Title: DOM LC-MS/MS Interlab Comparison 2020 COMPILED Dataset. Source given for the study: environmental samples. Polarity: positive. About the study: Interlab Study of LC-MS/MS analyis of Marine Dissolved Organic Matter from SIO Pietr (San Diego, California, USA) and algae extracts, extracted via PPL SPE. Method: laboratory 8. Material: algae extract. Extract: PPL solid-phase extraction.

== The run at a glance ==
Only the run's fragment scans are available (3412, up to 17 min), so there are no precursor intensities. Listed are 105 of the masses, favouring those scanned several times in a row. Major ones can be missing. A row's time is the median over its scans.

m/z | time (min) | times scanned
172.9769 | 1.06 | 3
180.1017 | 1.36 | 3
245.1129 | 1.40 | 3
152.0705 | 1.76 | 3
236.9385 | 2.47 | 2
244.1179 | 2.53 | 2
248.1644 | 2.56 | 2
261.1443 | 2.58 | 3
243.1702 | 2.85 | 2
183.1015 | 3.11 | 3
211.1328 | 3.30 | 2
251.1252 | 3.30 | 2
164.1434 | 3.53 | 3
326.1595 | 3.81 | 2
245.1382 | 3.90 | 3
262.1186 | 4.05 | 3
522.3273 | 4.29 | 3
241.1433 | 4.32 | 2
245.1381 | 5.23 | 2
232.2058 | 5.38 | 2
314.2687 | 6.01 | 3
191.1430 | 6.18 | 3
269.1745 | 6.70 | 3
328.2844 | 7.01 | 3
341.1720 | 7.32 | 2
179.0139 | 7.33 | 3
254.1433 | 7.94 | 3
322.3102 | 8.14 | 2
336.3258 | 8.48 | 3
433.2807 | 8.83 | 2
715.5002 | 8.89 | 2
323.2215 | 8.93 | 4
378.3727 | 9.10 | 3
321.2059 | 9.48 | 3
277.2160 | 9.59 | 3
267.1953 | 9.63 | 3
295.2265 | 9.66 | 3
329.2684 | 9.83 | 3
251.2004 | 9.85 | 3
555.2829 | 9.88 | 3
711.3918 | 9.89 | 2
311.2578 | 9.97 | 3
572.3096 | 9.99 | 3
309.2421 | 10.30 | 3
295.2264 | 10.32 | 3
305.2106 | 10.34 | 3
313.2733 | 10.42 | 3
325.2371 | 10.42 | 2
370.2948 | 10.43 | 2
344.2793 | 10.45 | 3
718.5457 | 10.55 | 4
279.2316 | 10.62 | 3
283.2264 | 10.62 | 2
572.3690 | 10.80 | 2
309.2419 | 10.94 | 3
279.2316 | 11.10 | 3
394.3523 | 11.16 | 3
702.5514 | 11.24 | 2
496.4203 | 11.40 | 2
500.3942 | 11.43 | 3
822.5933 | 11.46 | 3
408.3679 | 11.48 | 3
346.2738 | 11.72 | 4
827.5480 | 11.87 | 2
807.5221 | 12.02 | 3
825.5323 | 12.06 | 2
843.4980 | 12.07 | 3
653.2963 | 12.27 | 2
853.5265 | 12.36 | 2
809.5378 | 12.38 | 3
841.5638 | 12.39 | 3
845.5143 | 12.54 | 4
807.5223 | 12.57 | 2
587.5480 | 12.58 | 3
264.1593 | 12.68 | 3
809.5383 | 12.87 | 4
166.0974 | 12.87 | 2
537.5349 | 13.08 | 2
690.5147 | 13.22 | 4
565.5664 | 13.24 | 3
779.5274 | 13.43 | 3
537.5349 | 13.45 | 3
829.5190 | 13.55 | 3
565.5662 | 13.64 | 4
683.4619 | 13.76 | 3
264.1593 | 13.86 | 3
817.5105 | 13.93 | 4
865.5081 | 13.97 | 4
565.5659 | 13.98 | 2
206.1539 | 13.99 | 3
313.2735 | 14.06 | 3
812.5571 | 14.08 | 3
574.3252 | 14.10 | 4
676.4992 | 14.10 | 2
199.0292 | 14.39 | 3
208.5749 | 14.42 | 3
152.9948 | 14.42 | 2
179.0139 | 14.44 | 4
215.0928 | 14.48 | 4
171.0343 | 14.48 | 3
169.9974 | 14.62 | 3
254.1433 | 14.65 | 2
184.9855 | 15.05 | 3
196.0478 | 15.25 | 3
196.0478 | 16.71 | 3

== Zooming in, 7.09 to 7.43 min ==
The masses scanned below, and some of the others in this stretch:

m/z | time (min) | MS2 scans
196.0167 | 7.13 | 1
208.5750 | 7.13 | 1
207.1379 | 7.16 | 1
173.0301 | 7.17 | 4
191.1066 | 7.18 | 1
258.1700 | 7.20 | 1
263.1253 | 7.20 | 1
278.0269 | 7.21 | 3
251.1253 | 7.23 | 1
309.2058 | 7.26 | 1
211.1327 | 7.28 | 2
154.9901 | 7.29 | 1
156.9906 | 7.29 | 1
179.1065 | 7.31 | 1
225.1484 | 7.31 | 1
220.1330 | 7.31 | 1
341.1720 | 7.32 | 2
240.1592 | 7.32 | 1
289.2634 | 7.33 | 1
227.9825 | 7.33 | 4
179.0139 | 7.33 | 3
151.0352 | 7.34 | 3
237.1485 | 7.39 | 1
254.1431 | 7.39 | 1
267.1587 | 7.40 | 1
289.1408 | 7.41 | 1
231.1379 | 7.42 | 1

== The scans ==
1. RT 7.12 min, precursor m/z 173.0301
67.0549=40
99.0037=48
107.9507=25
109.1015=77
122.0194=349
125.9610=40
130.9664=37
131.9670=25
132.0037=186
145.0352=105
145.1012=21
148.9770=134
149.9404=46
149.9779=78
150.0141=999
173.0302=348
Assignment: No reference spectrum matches. No confident formula. Precursor loses CO to 145.0352.

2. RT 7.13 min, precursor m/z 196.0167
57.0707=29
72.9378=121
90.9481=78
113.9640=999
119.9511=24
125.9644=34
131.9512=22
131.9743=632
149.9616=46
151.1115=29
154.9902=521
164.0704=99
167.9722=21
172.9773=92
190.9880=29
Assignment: Reads as inorganic or metal-containing ion. Estimated probability 0.80.

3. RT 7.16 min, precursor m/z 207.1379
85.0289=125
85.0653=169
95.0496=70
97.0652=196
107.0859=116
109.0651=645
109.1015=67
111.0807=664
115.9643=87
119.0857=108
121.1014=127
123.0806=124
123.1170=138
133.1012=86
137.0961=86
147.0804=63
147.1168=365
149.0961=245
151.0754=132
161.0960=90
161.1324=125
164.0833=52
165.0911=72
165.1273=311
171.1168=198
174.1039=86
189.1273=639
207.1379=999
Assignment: Composition C13H19O2+; not identified further. Estimated probability 1.00.
Assigned peaks:
- 85.0289 C4H5O2+
- 85.0653 C5H9O+
- 95.0496 C6H7O+
- 97.0652 C6H9O+
- 107.0859 C8H11+
- 109.0651 C7H9O+ (loss of C6H10O)
- 109.1015 C8H13+ (loss of C5H6O2)
- 111.0807 C7H11O+ (loss of C6H8O)
- 119.0857 C9H11+ (loss of C4H8O2)
- 121.1014 C9H13+ (loss of C4H6O2)
- 123.0806 C8H11O+ (loss of C5H8O)
- 123.1170 C9H15+ (loss of C4H4O2)
- 133.1012 C10H13+ (loss of C3H6O2)
- 137.0961 C9H13O+ (loss of C4H6O)
- 147.0804 C10H11O+ (loss of C3H8O)
- 147.1168 C11H15+ (loss of C2H4O2)
- 149.0961 C10H13O+ (loss of C3H6O)
- 151.0754 C9H11O2+ (loss of C4H8)
- 161.0960 C11H13O+ (loss of C2H6O)
- 161.1324 C12H17+ (loss of CH2O2)
- 165.0911 C10H13O2+ (loss of C3H6)
- 165.1273 C11H17O+ (loss of C2H2O)
- 171.1168 C13H15+ (loss of 2 H2O)
- 174.1039 C12H14O+•
- 189.1273 C13H17O+ (loss of H2O)
- 207.1379 C13H19O2+ (precursor)
Ranked candidates for C13H18O2 [M+H]+:
- 6% 4-Oxo-b-ionone, CC(=O)C=CC1=C(C)C(=O)CCC1(C)C
- 4% CC1=CCC2(O1)C(C)=CC(=O)CC2(C)C
- 4% 3,5,5-trimethyl-4-[(E)-3-oxobut-1-enyl]cyclohex-3-en-1-one, CC(=O)C=CC1=C(C)CC(=O)CC1(C)C
- 86% something else

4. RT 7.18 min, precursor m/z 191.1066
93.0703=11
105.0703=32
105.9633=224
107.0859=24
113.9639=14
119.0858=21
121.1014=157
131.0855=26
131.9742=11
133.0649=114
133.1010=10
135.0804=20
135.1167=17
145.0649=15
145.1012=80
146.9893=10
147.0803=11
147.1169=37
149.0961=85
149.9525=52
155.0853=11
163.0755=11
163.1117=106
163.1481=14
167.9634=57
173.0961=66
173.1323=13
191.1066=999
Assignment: Composition C12H15O2+; not identified further. Estimated probability 1.00.
Assigned peaks:
- 93.0703 C7H9+ (loss of C5H6O2)
- 105.0703 C8H9+ (loss of C4H6O2)
- 107.0859 C8H11+ (loss of C4H4O2)
- 119.0858 C9H11+ (loss of C3H4O2)
- 121.1014 C9H13+ (loss of C3H2O2)
- 131.0855 C10H11+ (loss of C2H4O2)
- 133.0649 C9H9O+ (loss of C3H6O)
- 133.1010 C10H13+ (loss of C2H2O2)
- 135.0804 C9H11O+ (loss of C3H4O)
- 135.1167 C10H15+ (loss of C2O2)
- 145.0649 C10H9O+ (loss of C2H6O)
- 145.1012 C11H13+ (loss of CH2O2)
- 147.0803 C10H11O+ (loss of C2H4O)
- 147.1169 C11H15+ (loss of CO2)
- 149.0961 C10H13O+ (loss of C2H2O)
- 155.0853 C12H11+ (loss of 2 H2O)
- 163.0755 C10H11O2+ (loss of C2H4)
- 163.1117 C11H15O+ (loss of CO)
- 173.0961 C12H13O+ (loss of H2O)
- 191.1066 C12H15O2+ (precursor)

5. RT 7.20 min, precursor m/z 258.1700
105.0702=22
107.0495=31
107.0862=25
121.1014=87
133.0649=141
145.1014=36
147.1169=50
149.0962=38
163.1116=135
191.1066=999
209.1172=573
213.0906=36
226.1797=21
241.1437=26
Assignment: C13H24NO4+; most likely C13H20O4 as [M+NH4]+. No structure assigned. Estimated probability 0.97.
Assigned peaks:
- 121.1014 C9H13+
- 133.0649 C9H9O+
- 147.1169 C11H15+
- 163.1116 C11H15O+
- 191.1066 C12H15O2+
- 209.1172 C12H17O3+

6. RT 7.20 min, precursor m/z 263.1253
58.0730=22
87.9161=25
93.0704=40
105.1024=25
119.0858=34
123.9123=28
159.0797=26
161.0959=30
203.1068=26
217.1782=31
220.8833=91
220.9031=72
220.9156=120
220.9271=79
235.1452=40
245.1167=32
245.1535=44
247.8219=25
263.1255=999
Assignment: Elutes with scan 5, and the two masses fit one molecule, C13H20O4, as [M+NH4]+ there and [M+Na]+ here. Without that clue: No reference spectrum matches. No confident formula. Small ions: 119.0858 C9H11+, 105.1024 C4H13N2O+, 93.0704 C7H9+.

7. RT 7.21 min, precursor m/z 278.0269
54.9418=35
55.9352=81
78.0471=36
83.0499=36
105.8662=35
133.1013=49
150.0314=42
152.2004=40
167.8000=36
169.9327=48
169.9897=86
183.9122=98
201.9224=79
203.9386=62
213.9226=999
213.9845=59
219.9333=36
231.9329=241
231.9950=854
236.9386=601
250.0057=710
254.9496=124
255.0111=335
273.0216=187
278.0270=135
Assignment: Reads as inorganic or metal-containing ion. Estimated probability 0.80.

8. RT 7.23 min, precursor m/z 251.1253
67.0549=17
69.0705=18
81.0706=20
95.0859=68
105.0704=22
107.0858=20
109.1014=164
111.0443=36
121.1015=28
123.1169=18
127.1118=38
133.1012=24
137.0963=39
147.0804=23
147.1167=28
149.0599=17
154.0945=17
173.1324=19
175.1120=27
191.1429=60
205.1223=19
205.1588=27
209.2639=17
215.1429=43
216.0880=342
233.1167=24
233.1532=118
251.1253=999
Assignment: Tentative composition C12H20NaO4+. A better scan would help confirm this.

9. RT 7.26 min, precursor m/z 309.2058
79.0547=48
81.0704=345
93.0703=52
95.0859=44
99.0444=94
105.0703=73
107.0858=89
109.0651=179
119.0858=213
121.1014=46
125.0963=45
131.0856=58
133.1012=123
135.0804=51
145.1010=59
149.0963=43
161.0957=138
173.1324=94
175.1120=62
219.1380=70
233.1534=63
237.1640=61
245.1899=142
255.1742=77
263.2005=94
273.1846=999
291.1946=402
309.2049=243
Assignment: Composition C18H29O4+; not identified further. Estimated probability 1.00.
Assigned peaks:
- 79.0547 C6H7+
- 81.0704 C6H9+
- 93.0703 C7H9+
- 95.0859 C7H11+
- 99.0444 C5H7O2+
- 105.0703 C8H9+
- 107.0858 C8H11+
- 109.0651 C7H9O+
- 119.0858 C9H11+
- 121.1014 C9H13+
- 125.0963 C8H13O+
- 131.0856 C10H11+
- 133.1012 C10H13+
- 135.0804 C9H11O+
- 145.1010 C11H13+
- 149.0963 C10H13O+
- 161.0957 C11H13O+
- 173.1324 C13H17+
- 175.1120 C12H15O+
- 219.1380 C14H19O2+ (loss of C4H10O2)
- 233.1534 C15H21O2+ (loss of C3H8O2)
- 237.1640 C18H21+
- 245.1899 C17H25O+ (loss of CH2O2 + H2O)
- 255.1742 C18H23O+ (loss of 3 H2O)
- 263.2005 C17H27O2+ (loss of CH2O2)
- 273.1846 C18H25O2+ (loss of 2 H2O)
- 309.2049 C18H29O4+ (precursor)

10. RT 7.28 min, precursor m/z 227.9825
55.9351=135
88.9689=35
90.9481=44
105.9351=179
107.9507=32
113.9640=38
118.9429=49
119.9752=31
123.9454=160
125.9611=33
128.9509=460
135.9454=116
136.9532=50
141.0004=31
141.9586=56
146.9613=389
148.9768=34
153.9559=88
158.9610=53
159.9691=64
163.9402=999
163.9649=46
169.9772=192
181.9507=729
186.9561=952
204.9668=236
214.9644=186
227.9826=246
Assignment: Reads as inorganic or metal-containing ion. Estimated probability 0.80.

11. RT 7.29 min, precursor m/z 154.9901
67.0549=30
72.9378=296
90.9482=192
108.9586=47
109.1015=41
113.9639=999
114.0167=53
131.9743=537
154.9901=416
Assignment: Reads as inorganic or metal-containing ion. Estimated probability 0.80.

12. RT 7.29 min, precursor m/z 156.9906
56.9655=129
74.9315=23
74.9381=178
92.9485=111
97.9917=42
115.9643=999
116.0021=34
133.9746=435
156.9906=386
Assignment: Reads as inorganic or metal-containing ion. Estimated probability 0.80.

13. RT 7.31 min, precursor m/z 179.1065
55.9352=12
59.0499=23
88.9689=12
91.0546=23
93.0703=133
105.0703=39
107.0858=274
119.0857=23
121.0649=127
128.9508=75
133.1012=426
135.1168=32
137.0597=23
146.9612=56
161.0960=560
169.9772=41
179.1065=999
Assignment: Composition C11H15O2+; not identified further. Estimated probability 1.00.
Assigned peaks:
- 59.0499 C3H7O+
- 91.0546 C7H7+ (loss of C4H8O2)
- 93.0703 C7H9+ (loss of C4H6O2)
- 105.0703 C8H9+ (loss of C3H6O2)
- 107.0858 C8H11+ (loss of C3H4O2)
- 119.0857 C9H11+ (loss of C2H4O2)
- 121.0649 C8H9O+ (loss of C3H6O)
- 133.1012 C10H13+ (loss of CH2O2)
- 135.1168 C10H15+ (loss of CO2)
- 137.0597 C8H9O2+ (loss of C3H6)
- 161.0960 C11H13O+ (loss of H2O)
- 179.1065 C11H15O2+ (precursor)

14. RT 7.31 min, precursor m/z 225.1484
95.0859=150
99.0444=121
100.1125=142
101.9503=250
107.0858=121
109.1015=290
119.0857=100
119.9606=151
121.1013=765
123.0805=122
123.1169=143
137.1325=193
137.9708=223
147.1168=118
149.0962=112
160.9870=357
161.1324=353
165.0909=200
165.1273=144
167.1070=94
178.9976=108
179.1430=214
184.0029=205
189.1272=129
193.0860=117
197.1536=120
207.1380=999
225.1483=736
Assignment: C13H21O3+; most likely C13H20O3 as [M+H]+. No structure assigned. Estimated probability 0.87.
Assigned peaks:
- 95.0859 C7H11+
- 99.0444 C5H7O2+
- 107.0858 C8H11+
- 109.1015 C8H13+
- 119.0857 C9H11+
- 121.1013 C9H13+
- 123.0805 C8H11O+
- 123.1169 C9H15+
- 137.1325 C10H17+ (loss of C3H4O3)
- 147.1168 C11H15+ (loss of C2H6O3)
- 149.0962 C10H13O+ (loss of C3H8O2)
- 161.1324 C12H17+ (loss of CH2O2 + H2O)
- 165.0909 C10H13O2+ (loss of C3H8O)
- 165.1273 C11H17O+ (loss of C2H4O2)
- 167.1070 C10H15O2+ (loss of C3H6O)
- 179.1430 C12H19O+ (loss of CH2O2)
- 189.1272 C13H17O+ (loss of 2 H2O)
- 197.1536 C12H21O2+ (loss of CO)
- 207.1380 C13H19O2+ (loss of H2O)
- 225.1483 C13H21O3+ (precursor)

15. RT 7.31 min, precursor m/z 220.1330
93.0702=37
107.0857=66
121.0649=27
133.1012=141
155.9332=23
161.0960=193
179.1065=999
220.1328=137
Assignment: Composition C13H18NO2+; not identified further. Estimated probability 0.99.
Assigned peaks:
- 107.0857 C8H11+
- 133.1012 C10H13+ (loss of C3H5NO2)
- 161.0960 C11H13O+ (loss of C2H5NO)
- 179.1065 C11H15O2+ (loss of C2H3N)
- 220.1328 C13H18NO2+ (precursor)

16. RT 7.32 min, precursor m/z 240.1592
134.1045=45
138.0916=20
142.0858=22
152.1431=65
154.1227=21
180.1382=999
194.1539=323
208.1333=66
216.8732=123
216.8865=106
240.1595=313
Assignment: C13H22NO3+; most likely C13H21NO3 as [M+H]+. No structure assigned. Estimated probability 0.85. Class: Carboxylic acids and derivatives.
Assigned peaks:
- 152.1431 C10H18N+ (loss of C3H4O3)
- 180.1382 C11H18NO+ (loss of C2H4O2)
- 194.1539 C12H20NO+ (loss of CH2O2)
- 208.1333 C12H18NO2+ (loss of CH4O)
- 240.1595 C13H22NO3+ (precursor)

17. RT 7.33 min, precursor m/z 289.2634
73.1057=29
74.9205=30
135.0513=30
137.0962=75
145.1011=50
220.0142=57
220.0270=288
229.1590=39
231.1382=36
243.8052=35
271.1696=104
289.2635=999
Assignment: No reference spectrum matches. No confident formula. Small ions: 145.1011 C11H13+.

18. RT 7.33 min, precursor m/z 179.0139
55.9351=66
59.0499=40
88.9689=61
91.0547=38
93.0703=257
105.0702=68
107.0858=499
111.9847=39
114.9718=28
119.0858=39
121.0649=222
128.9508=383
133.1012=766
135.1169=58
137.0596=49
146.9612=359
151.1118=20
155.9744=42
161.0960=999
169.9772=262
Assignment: Reads as inorganic or metal-containing ion. A better scan would help confirm this. Estimated probability 0.78.

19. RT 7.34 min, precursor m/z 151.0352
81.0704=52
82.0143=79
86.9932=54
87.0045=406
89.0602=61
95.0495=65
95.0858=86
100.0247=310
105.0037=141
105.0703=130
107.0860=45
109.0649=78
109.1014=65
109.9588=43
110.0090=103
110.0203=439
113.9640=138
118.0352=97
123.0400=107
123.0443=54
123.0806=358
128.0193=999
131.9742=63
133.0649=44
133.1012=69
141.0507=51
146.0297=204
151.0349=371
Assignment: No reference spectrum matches. No confident formula. Precursor loses CO to 123.0400. Small ions: 95.0495 C6H7O+.

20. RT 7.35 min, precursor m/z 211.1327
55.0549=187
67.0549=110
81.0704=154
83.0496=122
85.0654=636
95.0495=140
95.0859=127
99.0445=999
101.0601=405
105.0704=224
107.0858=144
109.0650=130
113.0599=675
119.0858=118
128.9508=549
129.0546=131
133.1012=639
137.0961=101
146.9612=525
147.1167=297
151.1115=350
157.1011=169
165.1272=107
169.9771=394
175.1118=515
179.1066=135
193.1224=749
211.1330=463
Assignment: Composition C12H19O3+; not identified further. Estimated probability 1.00.
Assigned peaks:
- 55.0549 C4H7+
- 67.0549 C5H7+
- 81.0704 C6H9+
- 83.0496 C5H7O+
- 85.0654 C5H9O+
- 95.0495 C6H7O+
- 95.0859 C7H11+
- 99.0445 C5H7O2+
- 101.0601 C5H9O2+
- 105.0704 C8H9+
- 107.0858 C8H11+
- 109.0650 C7H9O+
- 113.0599 C6H9O2+ (loss of C6H10O)
- 119.0858 C9H11+ (loss of C3H8O3)
- 129.0546 C6H9O3+ (loss of C6H10)
- 133.1012 C10H13+ (loss of C2H6O3)
- 137.0961 C9H13O+ (loss of C3H6O2)
- 147.1167 C11H15+ (loss of CH2O2 + H2O)
- 151.1115 C10H15O+ (loss of C2H4O2)
- 157.1011 C12H13+ (loss of 3 H2O)
- 165.1272 C11H17O+ (loss of CH2O2)
- 175.1118 C12H15O+ (loss of 2 H2O)
- 179.1066 C11H15O2+ (loss of CH4O)
- 193.1224 C12H17O2+ (loss of H2O)
- 211.1330 C12H19O3+ (precursor)

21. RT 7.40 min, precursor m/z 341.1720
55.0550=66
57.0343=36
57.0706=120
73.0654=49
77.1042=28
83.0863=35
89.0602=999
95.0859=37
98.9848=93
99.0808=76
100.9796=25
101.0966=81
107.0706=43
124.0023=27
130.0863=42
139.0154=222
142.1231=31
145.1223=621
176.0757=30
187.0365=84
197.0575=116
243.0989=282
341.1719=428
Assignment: Tentative composition C14H30O7P+. Estimated probability 0.75.
Assigned peaks:
- 55.0550 C4H7+
- 57.0706 C4H9+
- 73.0654 C4H9O+
- 89.0602 C4H9O2+
- 98.9848 H4O4P+
- 99.0808 C6H11O+
- 101.0966 C6H13O+
- 107.0706 C4H11O3+
- 139.0154 C3H8O4P+
- 145.1223 C8H17O2+
- 187.0365 C4H12O6P+
- 197.0575 C6H14O5P+
- 243.0989 C8H20O6P+ (loss of C6H10O)
- 341.1719 C14H30O7P+ (precursor)

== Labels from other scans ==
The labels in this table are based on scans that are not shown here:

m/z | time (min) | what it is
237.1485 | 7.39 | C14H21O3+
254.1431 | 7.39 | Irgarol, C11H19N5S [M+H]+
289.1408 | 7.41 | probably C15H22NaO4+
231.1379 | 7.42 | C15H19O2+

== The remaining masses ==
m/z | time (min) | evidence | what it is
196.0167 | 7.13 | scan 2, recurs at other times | probably an inorganic or metal-containing ion (perhaps background, or a peak's tail)
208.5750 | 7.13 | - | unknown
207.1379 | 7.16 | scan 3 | C13H19O2+
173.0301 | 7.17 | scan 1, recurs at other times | unknown (perhaps background, or a peak's tail)
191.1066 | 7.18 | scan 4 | C12H15O2+
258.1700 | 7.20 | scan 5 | probably C13H20O4 [M+NH4]+
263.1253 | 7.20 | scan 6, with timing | probably [M+Na]+ of the molecule that gives 258.1700 (C13H20O4)
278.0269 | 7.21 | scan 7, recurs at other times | probably an inorganic or metal-containing ion (perhaps background, or a peak's tail)
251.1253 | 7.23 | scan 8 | tentatively C12H20NaO4+
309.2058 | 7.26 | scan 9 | C18H29O4+
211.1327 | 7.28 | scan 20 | C12H19O3+
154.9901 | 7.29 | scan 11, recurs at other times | probably an inorganic or metal-containing ion (perhaps background, or a peak's tail)
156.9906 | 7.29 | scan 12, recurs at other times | probably an inorganic or metal-containing ion (perhaps background, or a peak's tail)
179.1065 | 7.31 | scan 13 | C11H15O2+
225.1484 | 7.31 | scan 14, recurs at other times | probably C13H20O3 [M+H]+ (perhaps background, or a peak's tail)
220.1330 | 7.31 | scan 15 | C13H18NO2+
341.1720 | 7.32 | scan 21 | tentatively C14H30O7P+
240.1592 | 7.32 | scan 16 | probably C13H21NO3 [M+H]+
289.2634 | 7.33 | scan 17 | unknown
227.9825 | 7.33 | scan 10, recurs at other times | probably an inorganic or metal-containing ion (perhaps background, or a peak's tail)
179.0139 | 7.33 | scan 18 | probably an inorganic or metal-containing ion
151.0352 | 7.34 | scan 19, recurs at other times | unknown (perhaps background, or a peak's tail)
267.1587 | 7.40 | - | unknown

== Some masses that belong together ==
- At 7.20 min, 2 masses probably come from one molecule, C13H20O4: 258.1700 [M+NH4]+ and 263.1253 [M+Na]+.